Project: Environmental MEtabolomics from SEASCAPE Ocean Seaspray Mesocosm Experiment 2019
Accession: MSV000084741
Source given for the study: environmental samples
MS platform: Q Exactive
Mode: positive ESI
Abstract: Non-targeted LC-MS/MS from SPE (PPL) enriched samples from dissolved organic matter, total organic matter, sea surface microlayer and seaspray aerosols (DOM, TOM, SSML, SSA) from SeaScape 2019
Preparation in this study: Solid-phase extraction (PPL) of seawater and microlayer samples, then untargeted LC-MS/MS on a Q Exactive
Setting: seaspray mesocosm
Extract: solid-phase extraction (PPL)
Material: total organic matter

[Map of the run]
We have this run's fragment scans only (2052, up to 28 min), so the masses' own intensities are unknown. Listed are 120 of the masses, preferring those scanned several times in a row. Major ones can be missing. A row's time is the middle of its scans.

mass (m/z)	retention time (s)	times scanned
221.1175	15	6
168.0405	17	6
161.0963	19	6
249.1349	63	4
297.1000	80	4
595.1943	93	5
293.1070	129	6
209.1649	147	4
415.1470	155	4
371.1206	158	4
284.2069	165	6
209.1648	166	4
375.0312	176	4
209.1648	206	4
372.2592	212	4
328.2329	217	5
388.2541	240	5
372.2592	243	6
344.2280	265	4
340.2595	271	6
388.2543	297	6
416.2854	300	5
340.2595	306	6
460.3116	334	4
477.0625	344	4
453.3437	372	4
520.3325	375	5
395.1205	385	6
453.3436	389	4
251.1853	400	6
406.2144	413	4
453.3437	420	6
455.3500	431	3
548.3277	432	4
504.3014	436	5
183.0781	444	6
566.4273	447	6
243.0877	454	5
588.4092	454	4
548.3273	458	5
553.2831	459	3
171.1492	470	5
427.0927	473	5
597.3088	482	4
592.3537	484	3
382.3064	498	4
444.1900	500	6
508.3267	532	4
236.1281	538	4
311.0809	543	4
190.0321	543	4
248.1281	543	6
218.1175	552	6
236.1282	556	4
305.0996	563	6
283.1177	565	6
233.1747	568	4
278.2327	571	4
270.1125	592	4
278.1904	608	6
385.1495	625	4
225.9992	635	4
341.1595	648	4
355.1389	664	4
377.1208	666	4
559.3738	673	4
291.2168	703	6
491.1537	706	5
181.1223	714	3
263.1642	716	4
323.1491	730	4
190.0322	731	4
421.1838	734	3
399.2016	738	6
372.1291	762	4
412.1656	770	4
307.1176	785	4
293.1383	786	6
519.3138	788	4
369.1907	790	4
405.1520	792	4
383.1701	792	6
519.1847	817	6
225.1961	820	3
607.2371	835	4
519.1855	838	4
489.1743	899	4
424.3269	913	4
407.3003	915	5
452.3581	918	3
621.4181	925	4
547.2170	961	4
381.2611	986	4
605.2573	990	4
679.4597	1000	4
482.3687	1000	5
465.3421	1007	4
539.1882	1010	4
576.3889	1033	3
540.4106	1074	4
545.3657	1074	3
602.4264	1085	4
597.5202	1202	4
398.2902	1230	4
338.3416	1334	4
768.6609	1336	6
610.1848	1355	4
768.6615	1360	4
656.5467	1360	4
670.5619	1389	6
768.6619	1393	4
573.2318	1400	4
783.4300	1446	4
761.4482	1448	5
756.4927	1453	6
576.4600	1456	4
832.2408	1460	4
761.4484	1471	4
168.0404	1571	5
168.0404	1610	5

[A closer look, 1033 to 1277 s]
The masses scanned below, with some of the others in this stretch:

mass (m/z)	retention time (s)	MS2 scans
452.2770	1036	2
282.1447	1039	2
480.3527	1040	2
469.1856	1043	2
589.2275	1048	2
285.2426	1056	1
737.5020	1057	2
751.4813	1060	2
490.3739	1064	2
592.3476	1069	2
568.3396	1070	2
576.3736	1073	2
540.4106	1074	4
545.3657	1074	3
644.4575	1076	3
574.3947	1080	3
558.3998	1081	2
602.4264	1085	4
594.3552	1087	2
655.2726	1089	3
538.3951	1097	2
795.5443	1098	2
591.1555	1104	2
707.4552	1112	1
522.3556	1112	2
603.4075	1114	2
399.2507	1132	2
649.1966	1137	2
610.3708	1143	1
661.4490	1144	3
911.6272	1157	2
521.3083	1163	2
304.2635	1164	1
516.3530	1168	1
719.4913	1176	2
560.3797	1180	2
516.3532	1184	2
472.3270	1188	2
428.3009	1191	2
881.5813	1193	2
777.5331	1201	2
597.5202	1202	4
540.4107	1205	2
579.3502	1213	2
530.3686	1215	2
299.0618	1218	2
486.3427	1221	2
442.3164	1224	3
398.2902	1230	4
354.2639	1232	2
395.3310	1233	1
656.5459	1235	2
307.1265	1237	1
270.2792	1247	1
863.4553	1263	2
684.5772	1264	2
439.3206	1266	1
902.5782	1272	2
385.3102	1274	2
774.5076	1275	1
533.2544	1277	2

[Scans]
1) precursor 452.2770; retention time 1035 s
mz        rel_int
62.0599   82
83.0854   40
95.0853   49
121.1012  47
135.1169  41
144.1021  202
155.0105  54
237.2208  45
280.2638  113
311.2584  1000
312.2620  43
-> Fragments are those of a lysophosphatidylethanolamine. Mass fits LPE 16:1, C21H42NO7P, as [M+H]+. The chain is known only by its carbons and double bonds.
Peaks: 62.0599 = C2H8NO+; 83.0854 = C6H11+; 95.0853 = C7H11+; 121.1012 = C9H13+; 135.1169 = C10H15+; 144.1021 = C7H14NO2+; 155.0105 = C3H8O5P+; 237.2208 = C16H29O+; 280.2638 = C18H34NO+; 311.2584 = C19H35O3+

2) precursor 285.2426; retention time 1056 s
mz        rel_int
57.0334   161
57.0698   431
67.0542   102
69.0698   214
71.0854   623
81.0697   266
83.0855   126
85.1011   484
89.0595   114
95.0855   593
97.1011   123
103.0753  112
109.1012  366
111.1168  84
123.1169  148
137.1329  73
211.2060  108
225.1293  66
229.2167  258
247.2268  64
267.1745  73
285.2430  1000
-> Likely formula C17H34O4 ([M+H-H2O]+, ion C17H33O3+). Likely class: Glycerolipids.
Peaks: 57.0334 = C3H5O+; 57.0698 = C4H9+; 67.0542 = C5H7+; 69.0698 = C5H9+; 71.0854 = C5H11+; 81.0697 = C6H9+; 83.0855 = C6H11+; 85.1011 = C6H13+; 95.0855 = C7H11+; 97.1011 = C7H13+; 103.0753 = C5H11O2+; 109.1012 = C8H13+; 111.1168 = C8H15+; 123.1169 = C9H15+; 137.1329 = C10H17+; 211.2060 = C14H27O+ (loss of C3H6O2); 229.2167 = C14H29O2+ (loss of C3H4O); 247.2268 = C14H31O3+ (loss of C3H2); 285.2430 = precursor

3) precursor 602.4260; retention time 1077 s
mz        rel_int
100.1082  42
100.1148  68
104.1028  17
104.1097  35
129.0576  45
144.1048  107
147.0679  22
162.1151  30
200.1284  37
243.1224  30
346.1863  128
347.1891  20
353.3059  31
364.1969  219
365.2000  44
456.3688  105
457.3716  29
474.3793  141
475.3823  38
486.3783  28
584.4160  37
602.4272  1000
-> Ranked ion formulas (unconfirmed): C32H60NO9+ 0.77. Top candidate: [M+H]+ of C32H59NO9. Assuming C32H60NO9+: assigned ions: 584.4160 C32H58NO8+, 486.3783 C27H52NO6+, 474.3793 C26H52NO6+, 456.3688 C26H50NO5+, 364.1969 C16H30NO8+, 353.3059 C22H41O3+, 346.1863 C16H28NO7+, 243.1224 C12H19O5+, 200.1284 C10H18NO3+. Neutral losses: H2O to 584.4160, C6H10O4 to 456.3688.

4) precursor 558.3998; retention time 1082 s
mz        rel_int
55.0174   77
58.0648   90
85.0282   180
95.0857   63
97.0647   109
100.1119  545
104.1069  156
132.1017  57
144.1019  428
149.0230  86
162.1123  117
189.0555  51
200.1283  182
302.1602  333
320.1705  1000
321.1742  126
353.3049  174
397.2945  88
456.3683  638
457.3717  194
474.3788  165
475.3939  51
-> Best ion formula, uncertain: C30H56NO8+.
Peaks: 55.0174 = C3H3O+; 58.0648 = C3H8N+; 85.0282 = C4H5O2+; 95.0857 = C7H11+; 97.0647 = C6H9O+; 100.1119 = C6H14N+; 104.1069 = C5H14NO+; 132.1017 = C6H14NO2+; 144.1019 = C7H14NO2+; 149.0230 = C8H5O3+; 162.1123 = C7H16NO3+; 189.0555 = C11H9O3+; 200.1283 = C10H18NO3+; 302.1602 = C14H24NO6+; 320.1705 = C14H26NO7+; 353.3049 = C22H41O3+; 397.2945 = C23H41O5+; 456.3683 = C26H50NO5+; 474.3788 = C26H52NO6+ (loss of C4H4O2)

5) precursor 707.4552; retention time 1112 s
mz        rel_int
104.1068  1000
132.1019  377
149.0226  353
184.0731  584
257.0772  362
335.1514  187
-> Fragments with one fitting formula: 132.1019 C6H14NO2+, 104.1068 C5H14NO+.

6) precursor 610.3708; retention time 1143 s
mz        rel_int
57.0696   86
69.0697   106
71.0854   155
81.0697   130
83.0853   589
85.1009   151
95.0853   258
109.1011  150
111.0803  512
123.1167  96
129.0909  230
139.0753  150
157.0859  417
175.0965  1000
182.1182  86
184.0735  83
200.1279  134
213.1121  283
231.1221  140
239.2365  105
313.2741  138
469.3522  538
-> The ion is C29H57NO10P+.
Peaks: 57.0696 = C4H9+; 69.0697 = C5H9+; 71.0854 = C5H11+; 81.0697 = C6H9+; 83.0853 = C6H11+; 85.1009 = C6H13+; 95.0853 = C7H11+; 109.1011 = C8H13+; 111.0803 = C7H11O+; 123.1167 = C9H15+; 129.0909 = C7H13O2+; 139.0753 = C8H11O2+; 157.0859 = C8H13O3+; 175.0965 = C8H15O4+; 182.1182 = C10H16NO2+; 184.0735 = C5H15NO4P+; 200.1279 = C10H18NO3+; 213.1121 = C11H17O4+; 231.1221 = C11H19O5+; 239.2365 = C16H31O+; 313.2741 = C19H37O3+; 469.3522 = C27H49O6+

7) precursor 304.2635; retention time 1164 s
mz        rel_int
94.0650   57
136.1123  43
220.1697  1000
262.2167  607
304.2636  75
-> Likely formula C20H33NO ([M+H]+, ion C20H34NO+).
Structure candidates for C20H33NO [M+H]+, most likely first: 16% CCCCCCCC(=O)Nc1c(C(C)C)cccc1C(C)C (in silico); 84% not listed
Peaks: 94.0650 = C6H8N+; 136.1123 = C9H14N+; 220.1697 = C14H22NO+ (loss of C6H12); 262.2167 = C17H28NO+ (loss of C3H6); 304.2636 = precursor

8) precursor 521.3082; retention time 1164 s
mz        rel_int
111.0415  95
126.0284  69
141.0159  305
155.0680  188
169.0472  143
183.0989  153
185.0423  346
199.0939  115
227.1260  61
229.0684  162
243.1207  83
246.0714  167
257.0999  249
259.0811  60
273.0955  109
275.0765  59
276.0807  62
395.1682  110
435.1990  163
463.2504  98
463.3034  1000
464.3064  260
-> Likely formula C27H46O8 ([M+Na]+, ion C27H46NaO8+).
Peaks: 111.0415 = C4H8NaO2+; 141.0159 = C4H6NaO4+; 155.0680 = C6H12NaO3+; 169.0472 = C6H10NaO4+; 183.0989 = C8H16NaO3+; 185.0423 = C6H10NaO5+; 199.0939 = C8H16NaO4+; 227.1260 = C10H20NaO4+; 229.0684 = C8H14NaO6+; 243.1207 = C10H20NaO5+; 257.0999 = C10H18NaO6+; 259.0811 = C11H15O7+; 275.0765 = C11H15O8+; 395.1682 = C18H28NaO8+; 435.1990 = C21H32NaO8+ (loss of C6H14); 463.3034 = C25H44NaO6+ (loss of C2H2O2)

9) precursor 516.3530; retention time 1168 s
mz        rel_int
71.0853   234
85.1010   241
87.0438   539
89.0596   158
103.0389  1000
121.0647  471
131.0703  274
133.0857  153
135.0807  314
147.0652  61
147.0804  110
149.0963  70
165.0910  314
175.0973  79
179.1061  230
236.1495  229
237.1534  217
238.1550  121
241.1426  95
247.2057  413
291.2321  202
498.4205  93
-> Appears at about the same time as scan 8, and the two masses fit one molecule, C27H46O8, as [M+Na]+ there and [M+NH4]+ here. The ion is then C27H50NO8+.
Peaks: 71.0853 = C5H11+; 85.1010 = C6H13+; 87.0438 = C4H7O2+; 103.0389 = C4H7O3+; 121.0647 = C8H9O+; 131.0703 = C6H11O3+; 135.0807 = C9H11O+; 147.0652 = C6H11O4+; 147.0804 = C10H11O+; 149.0963 = C10H13O+; 165.0910 = C10H13O2+; 175.0973 = C8H15O4+; 179.1061 = C11H15O2+; 236.1495 = C10H22NO5+; 241.1426 = C13H21O4+; 247.2057 = C17H27O+; 291.2321 = C19H31O2+

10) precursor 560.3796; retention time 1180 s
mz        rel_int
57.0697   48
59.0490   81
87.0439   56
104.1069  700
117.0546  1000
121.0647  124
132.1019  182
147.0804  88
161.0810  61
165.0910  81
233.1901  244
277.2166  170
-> The ion is C29H54NO9+.
Peaks: 57.0697 = C4H9+; 59.0490 = C3H7O+; 87.0439 = C4H7O2+; 117.0546 = C5H9O3+; 121.0647 = C8H9O+; 147.0804 = C10H11O+; 161.0810 = C7H13O4+; 165.0910 = C10H13O2+; 233.1901 = C16H25O+; 277.2166 = C18H29O2+

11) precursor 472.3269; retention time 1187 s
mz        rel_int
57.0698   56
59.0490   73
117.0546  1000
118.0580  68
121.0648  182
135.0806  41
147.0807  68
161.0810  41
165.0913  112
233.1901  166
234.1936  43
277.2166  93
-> Likely formula C25H42O7 ([M+NH4]+, ion C25H46NO7+).
Structure candidates for C25H42O7 [M+NH4]+, most likely first: 21% COC(=O)COCCOCCOCCOCCOc1ccc(C(C)(C)CC(C)(C)C)cc1 (in silico); 4% CCCCCCCCc1ccc(OCCOCCOCCOCCOCC(=O)OC)cc1; 75% not listed
Peaks: 57.0698 = C4H9+; 59.0490 = C3H7O+; 117.0546 = C5H9O3+; 121.0648 = C8H9O+; 135.0806 = C9H11O+; 147.0807 = C10H11O+; 161.0810 = C7H13O4+; 165.0913 = C10H13O2+; 233.1901 = C16H25O+; 277.2166 = C18H29O2+

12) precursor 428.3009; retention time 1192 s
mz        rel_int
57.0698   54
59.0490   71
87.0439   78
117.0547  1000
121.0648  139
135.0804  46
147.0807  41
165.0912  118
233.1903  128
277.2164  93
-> Likely formula C23H38O6 ([M+NH4]+, ion C23H42NO6+). Likely class: Benzene and substituted derivatives.
Structure candidates for C23H38O6 [M+NH4]+, most likely first: 20% COC(=O)COCCOCCOCCOc1ccc(C(C)(C)CC(C)(C)C)cc1 (in silico); 4% CCCCCCCCc1ccc(OCCOCCOCCOCC(=O)OC)cc1; 76% not listed
Peaks: 57.0698 = C4H9+; 59.0490 = C3H7O+; 87.0439 = C4H7O2+; 117.0547 = C5H9O3+; 121.0648 = C8H9O+; 135.0804 = C9H11O+; 147.0807 = C10H11O+; 165.0912 = C10H13O2+; 233.1903 = C16H25O+; 277.2164 = C18H29O2+

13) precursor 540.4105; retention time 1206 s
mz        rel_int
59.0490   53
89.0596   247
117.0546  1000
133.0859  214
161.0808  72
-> The ion is C27H58NO9+.
Peaks: 59.0490 = C3H7O+; 89.0596 = C4H9O2+; 117.0546 = C5H9O3+; 133.0859 = C6H13O3+; 161.0808 = C7H13O4+

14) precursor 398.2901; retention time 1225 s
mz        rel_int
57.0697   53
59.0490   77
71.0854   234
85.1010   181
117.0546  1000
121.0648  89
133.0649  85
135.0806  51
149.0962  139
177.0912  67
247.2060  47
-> The ion is C22H40NO5+.
Peaks: 57.0697 = C4H9+; 59.0490 = C3H7O+; 71.0854 = C5H11+; 85.1010 = C6H13+; 117.0546 = C5H9O3+; 121.0648 = C8H9O+; 133.0649 = C9H9O+; 135.0806 = C9H11O+; 149.0962 = C10H13O+; 177.0912 = C11H13O2+; 247.2060 = C17H27O+

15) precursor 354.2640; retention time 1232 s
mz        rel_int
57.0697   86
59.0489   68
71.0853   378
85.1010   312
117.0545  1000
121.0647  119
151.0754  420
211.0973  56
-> The ion is C20H36NO4+.
Peaks: 57.0697 = C4H9+; 59.0489 = C3H7O+; 71.0853 = C5H11+; 85.1010 = C6H13+; 117.0545 = C5H9O3+; 121.0647 = C8H9O+; 151.0754 = C9H11O2+; 211.0973 = C11H15O4+

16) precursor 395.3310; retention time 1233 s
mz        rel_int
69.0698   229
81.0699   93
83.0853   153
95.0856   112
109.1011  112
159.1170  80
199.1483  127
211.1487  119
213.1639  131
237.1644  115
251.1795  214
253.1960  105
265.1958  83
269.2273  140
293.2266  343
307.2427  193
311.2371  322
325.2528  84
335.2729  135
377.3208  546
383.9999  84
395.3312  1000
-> The ion is C28H43O+.
Structure candidates, most likely first: 6% ergosta-5,7,22,24(28)-tetraen-3beta-ol, C=C(C=CC(C)C1CCC2C3=CC=C4CC(O)CCC4(C)C3CCC21C)C(C)C as [M+H]+; 4% Cerevisterol, CC(C)C(C)C=CC(C)C1CCC2C3=CC(O)C4(O)CC(O)CCC4(C)C3CCC21C as [M+H-2H2O]+; 90% not listed
Peaks: 69.0698 = C5H9+; 81.0699 = C6H9+; 83.0853 = C6H11+; 95.0856 = C7H11+; 109.1011 = C8H13+; 159.1170 = C12H15+; 199.1483 = C15H19+; 211.1487 = C16H19+; 213.1639 = C16H21+; 237.1644 = C18H21+; 251.1795 = C19H23+; 253.1960 = C19H25+; 265.1958 = C20H25+; 269.2273 = C20H29+; 293.2266 = C22H29+; 307.2427 = C23H31+ (loss of C5H12O); 311.2371 = C22H31O+ (loss of C6H12); 325.2528 = C23H33O+ (loss of C5H10); 335.2729 = C25H35+ (loss of C3H8O); 377.3208 = C28H41+ (loss of H2O); 395.3312 = precursor

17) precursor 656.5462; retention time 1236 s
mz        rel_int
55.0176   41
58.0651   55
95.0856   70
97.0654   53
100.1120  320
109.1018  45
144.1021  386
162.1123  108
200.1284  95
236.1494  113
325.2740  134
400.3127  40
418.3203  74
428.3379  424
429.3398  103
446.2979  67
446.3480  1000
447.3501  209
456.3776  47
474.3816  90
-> [M+H]+ of DGTS 28:0, C38H73NO7 (rule-based lipid annotation).
Peaks: 55.0176 = C3H3O+; 58.0651 = C3H8N+; 95.0856 = C7H11+; 97.0654 = C6H9O+; 100.1120 = C6H14N+; 109.1018 = C8H13+; 144.1021 = C7H14NO2+; 162.1123 = C7H16NO3+; 200.1284 = C10H18NO3+; 236.1494 = C10H22NO5+; 325.2740 = C20H37O3+; 428.3379 = C24H46NO5+; 446.3480 = C24H48NO6+

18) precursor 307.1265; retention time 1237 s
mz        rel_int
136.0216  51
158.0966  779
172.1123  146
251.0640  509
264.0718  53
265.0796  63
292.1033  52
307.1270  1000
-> Likely formula C19H18N2S ([M+H]+, ion C19H19N2S+). Likely class: Quinolines and derivatives.
Structure candidates for C19H18N2S [M+H]+, most likely first: 36% 2-(2,2,4-trimethylquinolin-1-yl)-1,3-benzothiazole, CC1=CC(C)(C)N(c2nc3ccccc3s2)c2ccccc21; 64% not listed
Peaks: 136.0216 = C7H6NS+; 158.0966 = C11H12N+; 172.1123 = C12H14N+; 251.0640 = C15H11N2S+ (loss of C4H8); 265.0796 = C16H13N2S+ (loss of C3H6); 307.1270 = precursor

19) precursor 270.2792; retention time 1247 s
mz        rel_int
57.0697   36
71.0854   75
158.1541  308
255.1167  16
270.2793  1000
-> Likely formula C17H35NO ([M+H]+, ion C17H36NO+).
Structure candidates for C17H35NO [M+H]+, most likely first: 28% N,N-bis(2-ethylhexyl)formamide, CCCCC(CC)CN(C=O)CC(CC)CCCC; 6% N,N-dioctylformamide, CCCCCCCCN(C=O)CCCCCCCC; 4% N-octylnonanamide, CCCCCCCCNC(=O)CCCCCCCC; 62% not listed
Peaks: 57.0697 = C4H9+; 71.0854 = C5H11+; 158.1541 = C9H20NO+; 270.2793 = precursor

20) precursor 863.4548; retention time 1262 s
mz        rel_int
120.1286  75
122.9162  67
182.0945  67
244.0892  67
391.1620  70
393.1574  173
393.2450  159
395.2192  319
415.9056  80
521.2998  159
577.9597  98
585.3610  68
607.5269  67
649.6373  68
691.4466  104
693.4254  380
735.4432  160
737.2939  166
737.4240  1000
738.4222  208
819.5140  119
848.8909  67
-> Likely formula C47H68O13 ([M+Na]+, ion C47H68NaO13+). This ion alone may not settle the call.
Peaks: 395.2192 = C23H32NaO4+; 585.3610 = C29H54NaO10+; 735.4432 = C42H64NaO9+

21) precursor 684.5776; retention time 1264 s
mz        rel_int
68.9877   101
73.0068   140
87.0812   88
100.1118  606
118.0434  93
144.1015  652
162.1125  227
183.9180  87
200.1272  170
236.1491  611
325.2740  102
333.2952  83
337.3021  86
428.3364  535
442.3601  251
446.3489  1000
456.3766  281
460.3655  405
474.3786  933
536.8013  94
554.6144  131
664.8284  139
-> Level 3: DGTS 30:0 | C40H77NO7 | [M+H]+. Sum composition; the individual chains are not resolved.
Peaks: 87.0812 = C5H11O+; 100.1118 = C6H14N+; 144.1015 = C7H14NO2+; 162.1125 = C7H16NO3+; 200.1272 = C10H18NO3+; 236.1491 = C10H22NO5+; 325.2740 = C20H37O3+; 428.3364 = C24H46NO5+; 474.3786 = C26H52NO6+

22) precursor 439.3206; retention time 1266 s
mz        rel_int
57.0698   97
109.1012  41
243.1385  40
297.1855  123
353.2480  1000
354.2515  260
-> The ion is C29H43O3+.
Peaks: 57.0698 = C4H9+; 109.1012 = C8H13+; 243.1385 = C16H19O2+; 297.1855 = C20H25O2+; 353.2480 = C24H33O2+ (loss of C5H10O)

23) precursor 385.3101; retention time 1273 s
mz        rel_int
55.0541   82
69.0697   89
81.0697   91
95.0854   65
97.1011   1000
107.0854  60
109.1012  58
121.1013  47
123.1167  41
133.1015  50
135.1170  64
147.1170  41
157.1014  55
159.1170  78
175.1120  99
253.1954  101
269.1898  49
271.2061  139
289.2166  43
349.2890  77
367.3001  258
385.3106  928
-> The ion is C26H41O2+.
Peaks: 55.0541 = C4H7+; 69.0697 = C5H9+; 81.0697 = C6H9+; 95.0854 = C7H11+; 97.1011 = C7H13+; 107.0854 = C8H11+; 109.1012 = C8H13+; 121.1013 = C9H13+; 123.1167 = C9H15+; 133.1015 = C10H13+; 135.1170 = C10H15+; 147.1170 = C11H15+; 157.1014 = C12H13+; 159.1170 = C12H15+; 175.1120 = C12H15O+; 253.1954 = C19H25+; 269.1898 = C19H25O+; 271.2061 = C19H27O+; 289.2166 = C19H29O2+ (loss of C7H12); 349.2890 = C26H37+ (loss of 2 H2O); 367.3001 = C26H39O+ (loss of H2O); 385.3106 = precursor

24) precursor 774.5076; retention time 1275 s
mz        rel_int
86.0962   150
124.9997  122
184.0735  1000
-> [M+H]+ of PC 36:8, C44H72NO8P (rule-based lipid annotation). Only the total of carbons and double bonds is known.
Peaks: 86.0962 = C5H12N+; 124.9997 = C2H6O4P+; 184.0735 = C5H15NO4P+

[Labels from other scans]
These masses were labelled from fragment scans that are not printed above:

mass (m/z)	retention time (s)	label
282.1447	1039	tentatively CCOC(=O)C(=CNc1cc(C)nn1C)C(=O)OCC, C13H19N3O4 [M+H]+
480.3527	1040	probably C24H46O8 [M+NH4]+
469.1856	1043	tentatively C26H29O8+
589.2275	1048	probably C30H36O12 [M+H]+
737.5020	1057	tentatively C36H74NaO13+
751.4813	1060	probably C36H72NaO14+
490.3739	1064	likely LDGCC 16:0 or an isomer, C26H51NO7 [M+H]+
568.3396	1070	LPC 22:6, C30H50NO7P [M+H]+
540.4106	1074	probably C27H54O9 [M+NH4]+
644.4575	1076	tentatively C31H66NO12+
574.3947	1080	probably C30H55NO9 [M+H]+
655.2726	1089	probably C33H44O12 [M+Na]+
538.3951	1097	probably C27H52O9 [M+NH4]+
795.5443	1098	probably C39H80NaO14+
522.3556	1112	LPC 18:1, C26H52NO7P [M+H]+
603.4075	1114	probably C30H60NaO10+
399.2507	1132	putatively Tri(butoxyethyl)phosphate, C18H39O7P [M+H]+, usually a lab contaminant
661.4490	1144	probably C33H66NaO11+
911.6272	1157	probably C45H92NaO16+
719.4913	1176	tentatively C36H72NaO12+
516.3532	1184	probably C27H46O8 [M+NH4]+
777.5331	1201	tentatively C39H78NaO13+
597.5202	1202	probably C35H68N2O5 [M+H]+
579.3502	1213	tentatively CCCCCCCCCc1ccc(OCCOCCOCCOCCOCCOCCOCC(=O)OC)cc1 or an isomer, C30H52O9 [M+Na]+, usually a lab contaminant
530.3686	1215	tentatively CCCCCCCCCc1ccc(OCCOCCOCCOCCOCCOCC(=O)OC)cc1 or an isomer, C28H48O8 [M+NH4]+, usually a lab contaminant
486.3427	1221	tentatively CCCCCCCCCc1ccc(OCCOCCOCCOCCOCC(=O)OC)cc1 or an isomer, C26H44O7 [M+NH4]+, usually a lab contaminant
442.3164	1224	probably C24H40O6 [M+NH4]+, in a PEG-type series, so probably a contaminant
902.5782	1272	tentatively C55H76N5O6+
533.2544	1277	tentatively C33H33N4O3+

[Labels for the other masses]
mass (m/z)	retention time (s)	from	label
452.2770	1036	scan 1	LPE 16:1, C21H42NO7P [M+H]+
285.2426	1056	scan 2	probably C17H34O4 [M+H-H2O]+
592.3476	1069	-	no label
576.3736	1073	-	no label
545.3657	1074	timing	probably [M+Na]+ of the molecule that gives 540.4106 (C27H54O9)
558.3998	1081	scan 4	tentatively C30H56NO8+
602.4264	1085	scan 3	no label
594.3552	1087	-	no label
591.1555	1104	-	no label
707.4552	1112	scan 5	no label
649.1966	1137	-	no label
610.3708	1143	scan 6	C29H57NO10P+
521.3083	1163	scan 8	probably C27H46O8 [M+Na]+
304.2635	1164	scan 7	probably C20H33NO [M+H]+
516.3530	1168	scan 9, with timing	probably [M+NH4]+ of the molecule that gives 521.3083 (C27H46O8)
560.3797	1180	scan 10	C29H54NO9+
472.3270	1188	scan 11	probably C25H42O7 [M+NH4]+
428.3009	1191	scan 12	probably C23H38O6 [M+NH4]+
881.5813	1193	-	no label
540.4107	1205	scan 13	C27H58NO9+
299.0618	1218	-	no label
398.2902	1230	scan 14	C22H40NO5+, in a PEG-type series, so probably a contaminant
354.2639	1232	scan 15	C20H36NO4+, in a PEG-type series, so probably a contaminant
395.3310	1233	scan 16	C28H43O+
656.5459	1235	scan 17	DGTS 28:0, C38H73NO7 [M+H]+
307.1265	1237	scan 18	probably C19H18N2S [M+H]+
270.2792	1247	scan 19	probably C17H35NO [M+H]+
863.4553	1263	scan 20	probably C47H68O13 [M+Na]+
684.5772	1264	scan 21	DGTS 30:0, C40H77NO7 [M+H]+
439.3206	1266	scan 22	C29H43O3+
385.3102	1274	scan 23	C26H41O2+
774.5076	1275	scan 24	PC 36:8, C44H72NO8P [M+H]+

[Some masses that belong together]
- At 1074 s, 2 masses probably come from one molecule, C27H54O9: 540.4106 [M+NH4]+ and 545.3657 [M+Na]+.
- At 1163 s, 2 masses probably come from one molecule, C27H46O8: 521.3083 [M+Na]+ and 516.3530 [M+NH4]+.